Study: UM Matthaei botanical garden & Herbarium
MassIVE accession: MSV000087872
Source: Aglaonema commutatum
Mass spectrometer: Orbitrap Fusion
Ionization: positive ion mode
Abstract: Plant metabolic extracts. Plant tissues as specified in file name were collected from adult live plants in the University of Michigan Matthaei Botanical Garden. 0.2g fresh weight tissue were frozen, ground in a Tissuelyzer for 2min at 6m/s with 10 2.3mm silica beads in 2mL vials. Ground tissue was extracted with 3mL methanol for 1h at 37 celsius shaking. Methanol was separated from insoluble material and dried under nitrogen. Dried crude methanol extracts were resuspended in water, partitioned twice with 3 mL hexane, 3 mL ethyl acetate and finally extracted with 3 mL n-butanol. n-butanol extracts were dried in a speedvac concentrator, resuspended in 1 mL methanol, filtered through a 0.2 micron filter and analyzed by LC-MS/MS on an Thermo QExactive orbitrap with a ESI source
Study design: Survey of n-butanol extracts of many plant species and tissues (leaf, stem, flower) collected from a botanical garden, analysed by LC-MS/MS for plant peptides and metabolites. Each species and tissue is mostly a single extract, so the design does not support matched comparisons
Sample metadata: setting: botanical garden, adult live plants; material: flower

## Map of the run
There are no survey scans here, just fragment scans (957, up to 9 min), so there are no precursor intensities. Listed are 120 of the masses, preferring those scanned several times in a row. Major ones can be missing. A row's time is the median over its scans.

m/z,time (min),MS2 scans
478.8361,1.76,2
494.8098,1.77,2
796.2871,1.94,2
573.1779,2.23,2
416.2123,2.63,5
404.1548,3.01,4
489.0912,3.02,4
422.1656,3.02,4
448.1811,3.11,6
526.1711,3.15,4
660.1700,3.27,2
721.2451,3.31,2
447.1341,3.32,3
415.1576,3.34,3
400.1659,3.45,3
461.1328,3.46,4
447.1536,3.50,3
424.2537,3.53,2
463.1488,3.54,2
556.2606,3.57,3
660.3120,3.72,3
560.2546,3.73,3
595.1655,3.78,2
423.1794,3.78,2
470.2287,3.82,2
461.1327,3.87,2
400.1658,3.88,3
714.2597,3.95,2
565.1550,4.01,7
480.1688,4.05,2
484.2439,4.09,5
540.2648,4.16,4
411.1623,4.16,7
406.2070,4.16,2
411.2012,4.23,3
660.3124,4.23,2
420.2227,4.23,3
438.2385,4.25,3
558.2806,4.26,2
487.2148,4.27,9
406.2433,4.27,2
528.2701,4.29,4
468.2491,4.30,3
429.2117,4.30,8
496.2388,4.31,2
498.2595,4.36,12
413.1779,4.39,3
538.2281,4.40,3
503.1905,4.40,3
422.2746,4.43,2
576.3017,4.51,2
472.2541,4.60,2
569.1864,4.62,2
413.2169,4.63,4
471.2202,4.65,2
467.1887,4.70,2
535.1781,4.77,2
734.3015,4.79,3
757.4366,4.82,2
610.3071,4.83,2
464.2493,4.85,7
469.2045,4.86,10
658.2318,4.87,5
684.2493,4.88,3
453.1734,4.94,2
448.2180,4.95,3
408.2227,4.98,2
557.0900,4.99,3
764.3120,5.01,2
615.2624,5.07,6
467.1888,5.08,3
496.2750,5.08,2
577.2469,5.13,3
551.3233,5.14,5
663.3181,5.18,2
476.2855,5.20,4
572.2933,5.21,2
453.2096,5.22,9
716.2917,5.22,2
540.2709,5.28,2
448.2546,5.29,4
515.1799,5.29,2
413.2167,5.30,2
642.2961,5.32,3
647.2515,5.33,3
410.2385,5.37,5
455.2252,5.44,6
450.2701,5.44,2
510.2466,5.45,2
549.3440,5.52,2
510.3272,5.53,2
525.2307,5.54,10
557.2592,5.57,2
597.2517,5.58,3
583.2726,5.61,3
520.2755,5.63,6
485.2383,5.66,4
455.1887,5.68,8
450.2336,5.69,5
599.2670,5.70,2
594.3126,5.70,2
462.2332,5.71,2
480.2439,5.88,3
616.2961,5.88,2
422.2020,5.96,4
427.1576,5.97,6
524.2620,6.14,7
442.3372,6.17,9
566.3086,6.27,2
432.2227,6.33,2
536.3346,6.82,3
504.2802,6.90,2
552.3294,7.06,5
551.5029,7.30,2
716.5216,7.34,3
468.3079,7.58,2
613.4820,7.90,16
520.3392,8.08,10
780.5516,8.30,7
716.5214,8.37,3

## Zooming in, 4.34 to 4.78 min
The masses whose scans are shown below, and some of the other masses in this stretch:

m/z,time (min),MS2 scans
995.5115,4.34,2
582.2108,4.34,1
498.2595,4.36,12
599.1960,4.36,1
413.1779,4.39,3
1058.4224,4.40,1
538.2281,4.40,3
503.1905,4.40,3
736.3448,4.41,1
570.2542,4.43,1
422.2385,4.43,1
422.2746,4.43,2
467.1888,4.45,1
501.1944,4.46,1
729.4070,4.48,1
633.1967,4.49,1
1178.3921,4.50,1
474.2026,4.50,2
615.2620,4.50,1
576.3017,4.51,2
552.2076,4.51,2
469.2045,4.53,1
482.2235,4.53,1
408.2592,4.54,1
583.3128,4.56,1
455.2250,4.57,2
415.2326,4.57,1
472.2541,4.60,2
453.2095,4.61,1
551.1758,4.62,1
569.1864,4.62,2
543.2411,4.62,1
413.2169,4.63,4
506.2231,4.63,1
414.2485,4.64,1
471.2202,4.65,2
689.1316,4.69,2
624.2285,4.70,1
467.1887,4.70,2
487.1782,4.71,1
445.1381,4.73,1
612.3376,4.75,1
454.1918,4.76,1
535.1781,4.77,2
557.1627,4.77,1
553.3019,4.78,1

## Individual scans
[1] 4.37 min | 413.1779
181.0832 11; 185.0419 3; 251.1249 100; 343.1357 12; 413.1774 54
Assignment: C18H30NaO9+; most likely C18H30O9 as [M+Na]+. No structure assigned. Estimated probability 0.99.
Fragment ions: 413.1774: C18H30NaO9+ precursor | 343.1357: C14H24NaO8+ (loss of C4H6O) | 251.1249: C12H20NaO4+ (loss of C6H10O5) | 181.0832: C8H14NaO3+

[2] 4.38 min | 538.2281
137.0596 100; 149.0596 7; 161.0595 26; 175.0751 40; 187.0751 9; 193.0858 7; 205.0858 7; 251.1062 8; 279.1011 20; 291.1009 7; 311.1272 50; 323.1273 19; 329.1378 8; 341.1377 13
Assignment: Dehydrodiconiferyl alcohol 4-O-beta-D-glucopyranoside, C26H32O11, [M+NH4]+, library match (level 2). SMILES COc1cc(C2Oc3c(OC)cc(C=CCO)cc3C2CO)ccc1OC1OC(CO)C(O)C(O)C1O A positional isomer or stereoisomer could give the same spectrum.
Fragment ions: 341.1377: C20H21O5+ (loss of C6H15NO6) | 329.1378: C19H21O5+ | 311.1272: C19H19O4+ | 291.1009: C19H15O3+ | 279.1011: C18H15O3+ | 251.1062: C17H15O2+ | 205.0858: C12H13O3+ | 193.0858: C11H13O3+ | 187.0751: C12H11O2+ | 175.0751: C11H11O2+ | 161.0595: C10H9O2+ | 149.0596: C9H9O2+ | 137.0596: C8H9O2+

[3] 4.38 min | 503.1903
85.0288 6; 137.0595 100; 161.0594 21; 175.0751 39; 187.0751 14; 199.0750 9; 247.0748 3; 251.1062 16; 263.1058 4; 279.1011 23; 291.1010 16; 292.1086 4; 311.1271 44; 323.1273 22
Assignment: Elutes with scan 2, and the two masses fit one molecule, C26H32O11, as [M+NH4]+ there and [M+H-H2O]+ here. The ion is then C26H31O10+.
Fragment ions: 323.1273: C20H19O4+ (loss of C6H12O6) | 311.1271: C19H19O4+ (loss of C7H12O6) | 291.1010: C19H15O3+ | 279.1011: C18H15O3+ | 251.1062: C17H15O2+ | 199.0750: C13H11O2+ | 187.0751: C12H11O2+ | 175.0751: C11H11O2+ | 161.0594: C10H9O2+ | 137.0595: C8H9O2+ | 85.0288: C4H5O2+

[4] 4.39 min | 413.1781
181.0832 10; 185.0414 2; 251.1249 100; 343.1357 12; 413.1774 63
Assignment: C18H30NaO9+; most likely C18H30O9 as [M+Na]+. No structure assigned. Estimated probability 0.99.
Fragment ions: 413.1774: C18H30NaO9+ precursor | 343.1357: C14H24NaO8+ (loss of C4H6O) | 251.1249: C12H20NaO4+ (loss of C6H10O5) | 181.0832: C8H14NaO3+

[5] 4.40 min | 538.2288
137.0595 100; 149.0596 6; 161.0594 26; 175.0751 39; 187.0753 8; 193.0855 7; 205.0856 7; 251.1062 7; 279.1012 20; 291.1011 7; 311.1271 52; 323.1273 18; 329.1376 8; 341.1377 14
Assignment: Neutral formula C26H32O11 ([M+NH4]+); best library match Dehydrodiconiferyl alcohol 4-O-beta-D-glucopyranoside, SMILES COc1cc(C2Oc3c(OC)cc(C=CCO)cc3C2CO)ccc1OC1OC(CO)C(O)C(O)C1O. A positional isomer or stereoisomer could give the same spectrum.
Fragment ions: 341.1377: C20H21O5+ (loss of C6H15NO6) | 329.1376: C19H21O5+ | 311.1271: C19H19O4+ | 291.1011: C19H15O3+ | 279.1012: C18H15O3+ | 251.1062: C17H15O2+ | 205.0856: C12H13O3+ | 193.0855: C11H13O3+ | 187.0753: C12H11O2+ | 175.0751: C11H11O2+ | 161.0594: C10H9O2+ | 149.0596: C9H9O2+ | 137.0595: C8H9O2+

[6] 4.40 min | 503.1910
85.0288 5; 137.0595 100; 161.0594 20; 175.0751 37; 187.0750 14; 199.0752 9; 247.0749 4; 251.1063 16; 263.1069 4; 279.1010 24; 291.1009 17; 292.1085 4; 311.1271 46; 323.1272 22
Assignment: Elutes with scan 2, and the two masses fit one molecule, C26H32O11, as [M+NH4]+ there and [M+H-H2O]+ here. The ion is then C26H31O10+.
Fragment ions: 323.1272: C20H19O4+ (loss of C6H12O6) | 311.1271: C19H19O4+ (loss of C7H12O6) | 291.1009: C19H15O3+ | 279.1010: C18H15O3+ | 263.1069: C18H15O2+ | 251.1063: C17H15O2+ | 199.0752: C13H11O2+ | 187.0750: C12H11O2+ | 175.0751: C11H11O2+ | 161.0594: C10H9O2+ | 137.0595: C8H9O2+ | 85.0288: C4H5O2+

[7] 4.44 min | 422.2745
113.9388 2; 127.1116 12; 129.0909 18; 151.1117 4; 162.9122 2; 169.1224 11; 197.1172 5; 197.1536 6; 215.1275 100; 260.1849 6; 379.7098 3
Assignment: Formula C20H36O8 ([M+NH4]+), rings plus double bonds: 3. No structure assigned.
Fragment ions: 260.1849: C13H26NO4+ (loss of C7H14O4) | 215.1275: C11H19O4+ | 197.1536: C12H21O2+ | 197.1172: C11H17O3+ | 169.1224: C10H17O2+ | 129.0909: C7H13O2+ | 127.1116: C8H15O+

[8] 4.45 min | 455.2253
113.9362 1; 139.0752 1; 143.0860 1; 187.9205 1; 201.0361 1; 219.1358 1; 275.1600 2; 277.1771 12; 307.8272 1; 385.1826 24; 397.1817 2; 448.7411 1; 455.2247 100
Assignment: C21H36NaO9+; most likely C21H36O9 as [M+Na]+. No structure assigned. Estimated probability 0.94.
Fragment ions: 455.2247: C21H36NaO9+ precursor | 397.1817: C18H30NaO8+ (loss of C3H6O) | 385.1826: C17H30NaO8+ (loss of C4H6O) | 277.1771: C15H26NaO3+ (loss of C6H10O6) | 219.1358: C12H20NaO2+

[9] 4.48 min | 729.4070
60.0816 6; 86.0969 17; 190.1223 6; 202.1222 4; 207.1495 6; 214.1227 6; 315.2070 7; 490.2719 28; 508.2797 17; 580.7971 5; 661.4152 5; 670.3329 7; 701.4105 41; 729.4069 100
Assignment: Precursor loses CO to 701.4105, C3H9N to 670.3329. By mass alone: 86.0969 C5H12N+. Commonly read as 86.0969 (leucine or isoleucine immonium), though other structures fit.

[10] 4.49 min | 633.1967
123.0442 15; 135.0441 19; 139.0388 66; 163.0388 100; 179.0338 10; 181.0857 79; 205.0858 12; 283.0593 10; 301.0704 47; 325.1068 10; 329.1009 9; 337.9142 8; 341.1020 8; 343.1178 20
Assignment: C34H33O12+; most likely C34H32O12 as [M+H]+. No structure assigned. Estimated probability 0.96.
Fragment ions: 343.1178: C19H19O6+ | 341.1020: C19H17O6+ | 329.1009: C18H17O6+ | 325.1068: C19H17O5+ | 301.0704: C16H13O6+ | 283.0593: C16H11O5+ | 205.0858: C12H13O3+ | 181.0857: C10H13O3+ | 179.0338: C9H7O4+ | 163.0388: C9H7O3+ | 139.0388: C7H7O3+ | 135.0441: C8H7O2+ | 123.0442: C7H7O2+

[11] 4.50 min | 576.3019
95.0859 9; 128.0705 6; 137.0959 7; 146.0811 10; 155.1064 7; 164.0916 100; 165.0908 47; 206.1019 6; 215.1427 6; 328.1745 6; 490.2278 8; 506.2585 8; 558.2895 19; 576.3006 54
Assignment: Ion formula probably C27H46NO12+. This scan alone may not settle the call. Estimated probability 0.81.
Fragment ions: 576.3006: C27H46NO12+ precursor | 558.2895: C27H44NO11+ (loss of H2O) | 506.2585: C23H40NO11+ (loss of C4H6O) | 490.2278: C22H36NO11+ (loss of C5H10O) | 328.1745: C16H26NO6+ | 215.1427: C15H19O+ | 206.1019: C8H16NO5+ | 165.0908: C10H13O2+ | 164.0916: C6H14NO4+ | 155.1064: C9H15O2+ | 137.0959: C9H13O+ | 95.0859: C7H11+

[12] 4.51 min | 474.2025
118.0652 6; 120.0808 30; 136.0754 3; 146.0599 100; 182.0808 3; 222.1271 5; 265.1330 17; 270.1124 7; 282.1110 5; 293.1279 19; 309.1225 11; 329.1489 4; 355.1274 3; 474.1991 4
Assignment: C27H28N3O5+; most likely C27H27N3O5 as [M+H]+. No structure assigned. Estimated probability 0.73. Class: Carboxylic acids and derivatives.
Fragment ions: 474.1991: C27H28N3O5+ precursor | 309.1225: C18H17N2O3+ (loss of C9H11NO2) | 293.1279: C18H17N2O2+ (loss of C9H11NO3) | 270.1124: C16H16NO3+ | 265.1330: C17H17N2O+ | 222.1271: C16H16N+ | 146.0599: C9H8NO+ | 120.0808: C8H10N+ | 118.0652: C8H8N+

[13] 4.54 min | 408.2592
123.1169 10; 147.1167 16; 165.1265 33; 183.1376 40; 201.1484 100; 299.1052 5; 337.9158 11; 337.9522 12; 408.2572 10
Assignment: C19H38NO8+; most likely C19H34O8 as [M+NH4]+. No structure assigned. Estimated probability 0.93.
Fragment ions: 408.2572: C19H38NO8+ precursor | 201.1484: C11H21O3+ | 183.1376: C11H19O2+ | 165.1265: C11H17O+ | 147.1167: C11H15+ | 123.1169: C9H15+

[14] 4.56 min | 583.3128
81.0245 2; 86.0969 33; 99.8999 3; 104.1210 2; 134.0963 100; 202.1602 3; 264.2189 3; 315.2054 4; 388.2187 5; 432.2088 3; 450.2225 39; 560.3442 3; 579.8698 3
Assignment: Ion formula probably C31H43N4O7+. Estimated probability 0.70.
Fragment ions: 450.2225: C22H32N3O7+ (loss of C9H11N) | 134.0963: C9H12N+ | 86.0969: C5H12N+

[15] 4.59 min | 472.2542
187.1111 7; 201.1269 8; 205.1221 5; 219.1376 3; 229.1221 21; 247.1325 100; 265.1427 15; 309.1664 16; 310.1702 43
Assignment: C23H38NO9+; most likely C23H34O9 as [M+NH4]+. No structure assigned. Estimated probability 0.94. Class: Prenol lipids.
Fragment ions: 265.1427: C15H21O4+ | 247.1325: C15H19O3+ | 229.1221: C15H17O2+ | 205.1221: C13H17O2+ | 201.1269: C14H17O+ | 187.1111: C13H15O+

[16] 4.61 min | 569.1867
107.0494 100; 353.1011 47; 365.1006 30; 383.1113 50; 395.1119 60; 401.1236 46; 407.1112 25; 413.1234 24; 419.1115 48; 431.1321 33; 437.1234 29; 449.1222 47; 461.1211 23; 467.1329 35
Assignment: C26H33O14+; most likely C26H32O14 as [M+H]+. No structure assigned. Estimated probability 0.98.
Fragment ions: 467.1329: C25H23O9+ | 449.1222: C25H21O8+ | 437.1234: C24H21O8+ | 431.1321: C22H23O9+ (loss of C4H10O5) | 419.1115: C24H19O7+ | 407.1112: C23H19O7+ | 401.1236: C21H21O8+ (loss of C5H12O6) | 107.0494: C7H7O+

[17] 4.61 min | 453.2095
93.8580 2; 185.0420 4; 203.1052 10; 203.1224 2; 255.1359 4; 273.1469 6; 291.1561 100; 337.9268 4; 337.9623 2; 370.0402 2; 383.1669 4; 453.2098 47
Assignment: C21H34NaO9+; most likely C21H34O9 as [M+Na]+. No structure assigned. Estimated probability 0.96.
Fragment ions: 453.2098: C21H34NaO9+ precursor | 383.1669: C17H28NaO8+ (loss of C4H6O) | 291.1561: C15H24NaO4+ (loss of C6H10O5) | 273.1469: C15H22NaO3+ (loss of C6H12O6) | 255.1359: C15H20NaO2+ (loss of C6H14O7) | 203.1052: C11H16NaO2+

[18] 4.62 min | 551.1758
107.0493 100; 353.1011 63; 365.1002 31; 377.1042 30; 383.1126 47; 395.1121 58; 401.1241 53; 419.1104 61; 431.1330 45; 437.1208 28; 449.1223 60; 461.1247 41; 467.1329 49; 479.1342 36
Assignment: Comes out with scan 16, and the two masses fit one molecule, C26H32O14, as [M+H]+ there and [M+H-H2O]+ here. So this ion is probably C26H31O13+.
Fragment ions: 479.1342: C26H23O9+ | 467.1329: C25H23O9+ | 461.1247: C26H21O8+ | 449.1223: C25H21O8+ | 431.1330: C22H23O9+ (loss of C4H8O4) | 401.1241: C21H21O8+ (loss of C5H10O5) | 383.1126: C21H19O7+ (loss of C5H12O6) | 353.1011: C20H17O6+ (loss of C6H14O7) | 107.0493: C7H7O+

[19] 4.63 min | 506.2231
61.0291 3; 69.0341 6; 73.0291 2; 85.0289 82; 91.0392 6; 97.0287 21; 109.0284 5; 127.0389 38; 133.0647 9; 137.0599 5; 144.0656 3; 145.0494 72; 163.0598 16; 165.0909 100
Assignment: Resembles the [M+NH4]+ spectrum of Glucopyranoside, 2-hydroxy-4-(2-propen-1-yl)phenyl 6-O-beta-D-glucopyranosyl- (CC=Cc1ccc(OC2OC(COC3OC(CO)C(O)C(O)C3O)C(O)C(O)C2O)c(O)c1, m/z 492.2076); the precursor differs by +CH2. Formula C22H32O12, [M+NH4]+. Likely change: one more CH2 (methylated form or homolog). The formula is firmer than the structure.
Fragment ions: 165.0909: C10H13O2+ | 163.0598: C6H11O5+ | 145.0494: C6H9O4+ | 137.0599: C8H9O2+ | 133.0647: C9H9O+ | 127.0389: C6H7O3+ | 109.0284: C6H5O2+ | 97.0287: C5H5O2+ | 91.0392: C3H7O3+ | 85.0289: C4H5O2+ | 73.0291: C3H5O2+

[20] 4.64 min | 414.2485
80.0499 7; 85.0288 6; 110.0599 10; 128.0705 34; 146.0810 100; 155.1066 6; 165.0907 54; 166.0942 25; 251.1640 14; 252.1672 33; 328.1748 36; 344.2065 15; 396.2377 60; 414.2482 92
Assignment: Ion formula probably C21H36NO7+. Estimated probability 0.59.
Fragment ions: 414.2482: C21H36NO7+ precursor | 396.2377: C21H34NO6+ (loss of H2O) | 344.2065: C17H30NO6+ (loss of C4H6O) | 328.1748: C16H26NO6+ (loss of C5H10O) | 251.1640: C15H23O3+ (loss of C6H13NO4) | 165.0907: C10H13O2+ | 155.1066: C9H15O2+ | 146.0810: C6H12NO3+ | 128.0705: C6H10NO2+ | 110.0599: C6H8NO+ | 85.0288: C4H5O2+ | 80.0499: C5H6N+

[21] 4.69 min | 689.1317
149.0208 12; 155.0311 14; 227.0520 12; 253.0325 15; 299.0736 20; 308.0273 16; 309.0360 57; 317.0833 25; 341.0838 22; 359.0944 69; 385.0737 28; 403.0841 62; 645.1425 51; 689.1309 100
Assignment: C29H30NaO18+; most likely C29H30O18 as [M+Na]+. No structure assigned. Estimated probability 0.98. Class: Flavonoids.
Fragment ions: 689.1309: C29H30NaO18+ precursor | 645.1425: C28H30NaO16+ (loss of CO2) | 403.0841: C14H20NaO12+ | 385.0737: C14H18NaO11+ | 359.0944: C13H20NaO10+ | 341.0838: C13H18NaO9+ | 317.0833: C11H18NaO9+ | 309.0360: C15H10NaO6+ | 299.0736: C11H16NaO8+ | 253.0325: C9H10NaO7+ | 227.0520: C8H12NaO6+ | 155.0311: C5H8NaO4+ | 149.0208: C6H6NaO3+

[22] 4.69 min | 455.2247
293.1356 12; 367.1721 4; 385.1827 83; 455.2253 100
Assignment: C21H36NaO9+; most likely C21H36O9 as [M+Na]+. No structure assigned. This scan alone may not settle the call. Estimated probability 0.90.
Fragment ions: 455.2253: C21H36NaO9+ precursor | 385.1827: C17H30NaO8+ (loss of C4H6O) | 367.1721: C17H28NaO7+ (loss of C4H8O2) | 293.1356: C14H22NaO5+ (loss of C7H14O4)

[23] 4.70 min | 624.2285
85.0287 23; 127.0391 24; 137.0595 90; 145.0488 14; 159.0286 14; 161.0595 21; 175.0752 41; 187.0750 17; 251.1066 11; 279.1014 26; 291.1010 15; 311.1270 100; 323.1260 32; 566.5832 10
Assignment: C29H38NO14+; most likely C29H34O14 as [M+NH4]+. No structure assigned. Estimated probability 0.98.
Fragment ions: 311.1270: C19H19O4+ | 291.1010: C19H15O3+ | 279.1014: C18H15O3+ | 251.1066: C17H15O2+ | 187.0750: C12H11O2+ | 175.0752: C11H11O2+ | 161.0595: C10H9O2+ | 159.0286: C6H7O5+ | 145.0488: C6H9O4+ | 137.0595: C8H9O2+ | 127.0391: C6H7O3+ | 85.0287: C4H5O2+

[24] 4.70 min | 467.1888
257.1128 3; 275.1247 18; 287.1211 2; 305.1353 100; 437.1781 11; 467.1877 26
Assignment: C21H32NaO10+; most likely C21H32O10 as [M+Na]+. No structure assigned. Estimated probability 0.99.
Fragment ions: 467.1877: C21H32NaO10+ precursor | 437.1781: C20H30NaO9+ (loss of CH2O) | 305.1353: C15H22NaO5+ (loss of C6H10O5) | 275.1247: C14H20NaO4+ (loss of C7H12O6)

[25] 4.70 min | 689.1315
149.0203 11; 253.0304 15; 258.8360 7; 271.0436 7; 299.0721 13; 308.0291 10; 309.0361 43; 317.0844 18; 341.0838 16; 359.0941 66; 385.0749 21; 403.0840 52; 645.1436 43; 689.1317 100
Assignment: C29H30NaO18+; most likely C29H30O18 as [M+Na]+. No structure assigned. Estimated probability 0.98.
Fragment ions: 689.1317: C29H30NaO18+ precursor | 645.1436: C28H30NaO16+ (loss of CO2) | 403.0840: C14H20NaO12+ | 359.0941: C13H20NaO10+ | 341.0838: C13H18NaO9+ | 317.0844: C11H18NaO9+ | 309.0361: C15H10NaO6+ | 308.0291: C15H9NaO6+• | 149.0203: C6H6NaO3+

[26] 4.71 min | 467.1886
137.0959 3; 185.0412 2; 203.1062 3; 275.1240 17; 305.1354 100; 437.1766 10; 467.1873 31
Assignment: C21H32NaO10+; most likely C21H32O10 as [M+Na]+. No structure assigned. Estimated probability 0.99.
Fragment ions: 467.1873: C21H32NaO10+ precursor | 437.1766: C20H30NaO9+ (loss of CH2O) | 305.1354: C15H22NaO5+ (loss of C6H10O5)

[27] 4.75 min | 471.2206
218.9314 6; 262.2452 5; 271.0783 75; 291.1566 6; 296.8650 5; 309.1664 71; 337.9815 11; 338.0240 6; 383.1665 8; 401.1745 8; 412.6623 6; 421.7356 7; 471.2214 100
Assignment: Ion formula probably C21H36NaO10+. Estimated probability 0.61.
Fragment ions: 471.2214: C21H36NaO10+ precursor | 383.1665: C17H28NaO8+ (loss of C4H8O2) | 309.1664: C15H26NaO5+ (loss of C6H10O5) | 291.1566: C15H24NaO4+ (loss of C6H12O6) | 271.0783: C10H16NaO7+

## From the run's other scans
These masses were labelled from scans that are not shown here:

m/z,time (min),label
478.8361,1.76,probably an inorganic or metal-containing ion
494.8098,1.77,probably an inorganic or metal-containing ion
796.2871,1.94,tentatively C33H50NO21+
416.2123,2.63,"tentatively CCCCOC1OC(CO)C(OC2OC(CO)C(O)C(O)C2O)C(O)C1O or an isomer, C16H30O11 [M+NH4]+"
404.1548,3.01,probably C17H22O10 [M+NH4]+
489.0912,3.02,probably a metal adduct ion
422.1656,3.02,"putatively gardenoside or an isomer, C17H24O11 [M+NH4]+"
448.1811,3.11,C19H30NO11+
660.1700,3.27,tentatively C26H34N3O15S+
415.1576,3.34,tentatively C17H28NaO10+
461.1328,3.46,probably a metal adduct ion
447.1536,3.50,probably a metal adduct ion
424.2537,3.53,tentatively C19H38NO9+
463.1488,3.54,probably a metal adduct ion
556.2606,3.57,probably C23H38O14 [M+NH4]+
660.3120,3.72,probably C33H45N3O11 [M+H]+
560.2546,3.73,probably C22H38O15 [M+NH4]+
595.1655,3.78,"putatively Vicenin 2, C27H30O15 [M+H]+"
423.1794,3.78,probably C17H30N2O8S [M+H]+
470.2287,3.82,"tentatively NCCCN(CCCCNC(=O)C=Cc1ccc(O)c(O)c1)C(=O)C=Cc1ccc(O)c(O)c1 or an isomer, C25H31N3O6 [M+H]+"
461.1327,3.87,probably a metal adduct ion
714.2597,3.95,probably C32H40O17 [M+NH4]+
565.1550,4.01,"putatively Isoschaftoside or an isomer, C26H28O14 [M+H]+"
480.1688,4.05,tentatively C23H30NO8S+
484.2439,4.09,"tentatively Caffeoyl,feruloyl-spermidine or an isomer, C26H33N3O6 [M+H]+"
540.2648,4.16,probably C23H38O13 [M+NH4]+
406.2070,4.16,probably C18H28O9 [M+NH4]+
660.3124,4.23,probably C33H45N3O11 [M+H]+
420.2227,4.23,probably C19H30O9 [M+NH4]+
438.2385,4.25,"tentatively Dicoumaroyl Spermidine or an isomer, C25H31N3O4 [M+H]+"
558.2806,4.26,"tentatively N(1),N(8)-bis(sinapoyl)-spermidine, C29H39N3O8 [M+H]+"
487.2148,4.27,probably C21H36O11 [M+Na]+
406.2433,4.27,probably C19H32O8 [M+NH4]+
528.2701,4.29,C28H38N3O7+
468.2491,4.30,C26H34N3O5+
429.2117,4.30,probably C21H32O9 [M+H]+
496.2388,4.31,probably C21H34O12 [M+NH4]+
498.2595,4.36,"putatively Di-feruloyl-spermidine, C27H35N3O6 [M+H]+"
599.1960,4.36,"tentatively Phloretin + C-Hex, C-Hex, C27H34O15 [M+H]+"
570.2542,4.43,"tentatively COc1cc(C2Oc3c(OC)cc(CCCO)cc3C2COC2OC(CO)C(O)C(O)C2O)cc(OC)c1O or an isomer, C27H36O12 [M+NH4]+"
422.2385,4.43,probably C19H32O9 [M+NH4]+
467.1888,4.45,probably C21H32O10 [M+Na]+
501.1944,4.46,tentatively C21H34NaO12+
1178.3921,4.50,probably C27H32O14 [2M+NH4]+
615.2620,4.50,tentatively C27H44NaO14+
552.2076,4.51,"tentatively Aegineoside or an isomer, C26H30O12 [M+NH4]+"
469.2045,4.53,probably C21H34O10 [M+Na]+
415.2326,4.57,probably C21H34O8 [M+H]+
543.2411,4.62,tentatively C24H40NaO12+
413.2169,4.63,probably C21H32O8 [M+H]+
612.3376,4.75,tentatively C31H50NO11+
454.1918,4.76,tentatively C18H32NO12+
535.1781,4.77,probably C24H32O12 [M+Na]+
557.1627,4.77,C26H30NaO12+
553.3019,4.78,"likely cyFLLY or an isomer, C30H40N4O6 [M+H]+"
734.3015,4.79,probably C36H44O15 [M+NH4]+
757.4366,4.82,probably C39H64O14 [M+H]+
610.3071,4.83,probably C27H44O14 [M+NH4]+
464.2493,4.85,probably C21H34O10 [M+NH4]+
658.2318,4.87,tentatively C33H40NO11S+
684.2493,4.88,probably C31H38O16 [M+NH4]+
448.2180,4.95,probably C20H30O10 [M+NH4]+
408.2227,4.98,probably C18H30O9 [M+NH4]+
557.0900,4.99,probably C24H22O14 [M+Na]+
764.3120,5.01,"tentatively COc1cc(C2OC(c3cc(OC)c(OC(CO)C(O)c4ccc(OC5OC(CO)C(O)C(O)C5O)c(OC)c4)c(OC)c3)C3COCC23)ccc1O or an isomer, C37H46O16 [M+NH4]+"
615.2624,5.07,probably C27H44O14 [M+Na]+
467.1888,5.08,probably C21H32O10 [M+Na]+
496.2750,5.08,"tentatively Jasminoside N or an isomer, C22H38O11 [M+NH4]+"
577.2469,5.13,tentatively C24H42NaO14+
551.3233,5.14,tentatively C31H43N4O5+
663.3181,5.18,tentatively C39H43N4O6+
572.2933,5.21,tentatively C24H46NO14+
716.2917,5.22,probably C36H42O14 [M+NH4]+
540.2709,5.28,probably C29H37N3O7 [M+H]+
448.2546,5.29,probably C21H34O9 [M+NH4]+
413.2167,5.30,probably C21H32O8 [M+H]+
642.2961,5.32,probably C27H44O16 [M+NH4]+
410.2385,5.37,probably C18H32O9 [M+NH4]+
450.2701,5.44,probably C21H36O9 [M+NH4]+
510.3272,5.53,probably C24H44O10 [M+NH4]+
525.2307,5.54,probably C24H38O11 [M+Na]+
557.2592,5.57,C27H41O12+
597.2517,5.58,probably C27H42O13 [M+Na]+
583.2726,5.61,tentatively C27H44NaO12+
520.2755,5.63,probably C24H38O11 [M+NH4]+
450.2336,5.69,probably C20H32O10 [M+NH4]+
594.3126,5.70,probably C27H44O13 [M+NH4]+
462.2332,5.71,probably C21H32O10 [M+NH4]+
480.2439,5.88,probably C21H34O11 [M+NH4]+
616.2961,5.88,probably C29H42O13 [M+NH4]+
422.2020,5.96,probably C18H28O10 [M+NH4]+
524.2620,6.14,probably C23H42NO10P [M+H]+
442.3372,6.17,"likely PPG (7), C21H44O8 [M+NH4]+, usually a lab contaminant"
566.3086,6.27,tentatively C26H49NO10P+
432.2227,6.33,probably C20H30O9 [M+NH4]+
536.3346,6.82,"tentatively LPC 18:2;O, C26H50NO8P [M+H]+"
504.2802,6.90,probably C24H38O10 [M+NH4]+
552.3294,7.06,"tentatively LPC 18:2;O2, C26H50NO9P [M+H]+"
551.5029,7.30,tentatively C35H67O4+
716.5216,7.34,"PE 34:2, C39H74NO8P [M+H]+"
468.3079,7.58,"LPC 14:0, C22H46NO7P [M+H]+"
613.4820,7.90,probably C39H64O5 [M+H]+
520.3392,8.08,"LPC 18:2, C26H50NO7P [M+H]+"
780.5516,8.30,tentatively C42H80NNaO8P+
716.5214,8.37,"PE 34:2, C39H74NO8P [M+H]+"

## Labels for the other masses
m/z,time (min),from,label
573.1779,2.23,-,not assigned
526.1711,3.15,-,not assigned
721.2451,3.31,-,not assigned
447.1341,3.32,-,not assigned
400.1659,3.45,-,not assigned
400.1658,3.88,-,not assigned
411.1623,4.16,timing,probably [M+Na]+ of the molecule that gives 406.2070 (C18H28O9)
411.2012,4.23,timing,probably [M+H-H2O]+ of the molecule that gives 429.2117 (C21H32O9)
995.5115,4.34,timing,probably [2M+H]+ of the molecule that gives 498.2595 (putatively Di-feruloyl-spermidine)
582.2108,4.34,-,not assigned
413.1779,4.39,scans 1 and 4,probably C18H30O9 [M+Na]+
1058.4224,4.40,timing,probably [2M+NH4]+ of the molecule that gives 538.2281 (C26H32O11)
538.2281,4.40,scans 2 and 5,"putatively Dehydrodiconiferyl alcohol 4-O-beta-D-glucopyranoside or an isomer, C26H32O11 [M+NH4]+"
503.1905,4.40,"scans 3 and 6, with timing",probably [M+H-H2O]+ of the molecule that gives 538.2281 (C26H32O11)
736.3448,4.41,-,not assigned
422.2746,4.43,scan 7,probably C20H36O8 [M+NH4]+
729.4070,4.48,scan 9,not assigned
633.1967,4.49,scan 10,probably C34H32O12 [M+H]+
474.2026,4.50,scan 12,probably C27H27N3O5 [M+H]+
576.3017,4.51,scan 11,tentatively C27H46NO12+
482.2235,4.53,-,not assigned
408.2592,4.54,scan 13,probably C19H34O8 [M+NH4]+
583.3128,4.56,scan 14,tentatively C31H43N4O7+
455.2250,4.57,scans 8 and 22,probably C21H36O9 [M+Na]+
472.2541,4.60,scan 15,probably C23H34O9 [M+NH4]+
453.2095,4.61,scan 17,probably C21H34O9 [M+Na]+
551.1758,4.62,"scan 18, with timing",probably [M+H-H2O]+ of the molecule that gives 569.1864 (C26H32O14)
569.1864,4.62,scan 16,probably C26H32O14 [M+H]+
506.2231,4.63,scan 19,probably C22H32O12 [M+NH4]+
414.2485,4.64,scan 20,tentatively C21H36NO7+
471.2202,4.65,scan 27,tentatively C21H36NaO10+
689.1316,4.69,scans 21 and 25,probably C29H30O18 [M+Na]+
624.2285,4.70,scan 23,probably C29H34O14 [M+NH4]+
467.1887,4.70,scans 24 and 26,probably C21H32O10 [M+Na]+
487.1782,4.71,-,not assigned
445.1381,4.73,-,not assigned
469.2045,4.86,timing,probably [M+Na]+ of the molecule that gives 464.2493 (C21H34O10)
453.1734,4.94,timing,probably [M+Na]+ of the molecule that gives 448.2180 (C20H30O10)
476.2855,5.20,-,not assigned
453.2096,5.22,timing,probably [M+Na]+ of the molecule that gives 448.2546 (C21H34O9)
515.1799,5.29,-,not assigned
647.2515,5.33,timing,probably [M+Na]+ of the molecule that gives 642.2961 (C27H44O16)
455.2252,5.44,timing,probably [M+Na]+ of the molecule that gives 450.2701 (C21H36O9)
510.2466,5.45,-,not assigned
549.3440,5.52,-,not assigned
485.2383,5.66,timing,probably [M+H-H2O]+ of the molecule that gives 520.2755 (C24H38O11)
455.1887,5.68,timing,probably [M+Na]+ of the molecule that gives 450.2336 (C20H32O10)
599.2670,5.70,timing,probably [M+Na]+ of the molecule that gives 594.3126 (C27H44O13)
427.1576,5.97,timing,probably [M+Na]+ of the molecule that gives 422.2020 (C18H28O10)

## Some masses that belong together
- At 4.16 min, 2 masses probably come from one molecule, C18H28O9: 406.2070 [M+NH4]+ and 411.1623 [M+Na]+.
- At 4.30 min, 2 masses probably come from one molecule, C21H32O9: 429.2117 [M+H]+ and 411.2012 [M+H-H2O]+.
- At 4.36 min, 2 masses probably come from one molecule, putatively Di-feruloyl-spermidine (C27H35N3O6): 498.2595 [M+H]+ and 995.5115 [2M+H]+.
- At 4.40 min, 3 masses probably come from one molecule, putatively Dehydrodiconiferyl alcohol 4-O-beta-D-glucopyranoside or an isomer (C26H32O11): 538.2281 [M+NH4]+, 503.1905 [M+H-H2O]+ and 1058.4224 [2M+NH4]+.
- At 4.62 min, 2 masses probably come from one molecule, C26H32O14: 569.1864 [M+H]+ and 551.1758 [M+H-H2O]+.
- At 4.85 min, 2 masses probably come from one molecule, C21H34O10: 464.2493 [M+NH4]+ and 469.2045 [M+Na]+.
- At 4.95 min, 2 masses probably come from one molecule, C20H30O10: 448.2180 [M+NH4]+ and 453.1734 [M+Na]+.
- At 5.29 min, 2 masses probably come from one molecule, C21H34O9: 448.2546 [M+NH4]+ and 453.2096 [M+Na]+.
- At 5.32 min, 2 masses probably come from one molecule, C27H44O16: 642.2961 [M+NH4]+ and 647.2515 [M+Na]+.
- At 5.44 min, 2 masses probably come from one molecule, C21H36O9: 450.2701 [M+NH4]+ and 455.2252 [M+Na]+.
- At 5.63 min, 2 masses probably come from one molecule, C24H38O11: 520.2755 [M+NH4]+ and 485.2383 [M+H-H2O]+.
- At 5.69 min, 2 masses probably come from one molecule, C20H32O10: 450.2336 [M+NH4]+ and 455.1887 [M+Na]+.
- At 5.70 min, 2 masses probably come from one molecule, C27H44O13: 594.3126 [M+NH4]+ and 599.2670 [M+Na]+.
- At 5.96 min, 2 masses probably come from one molecule, C18H28O10: 422.2020 [M+NH4]+ and 427.1576 [M+Na]+.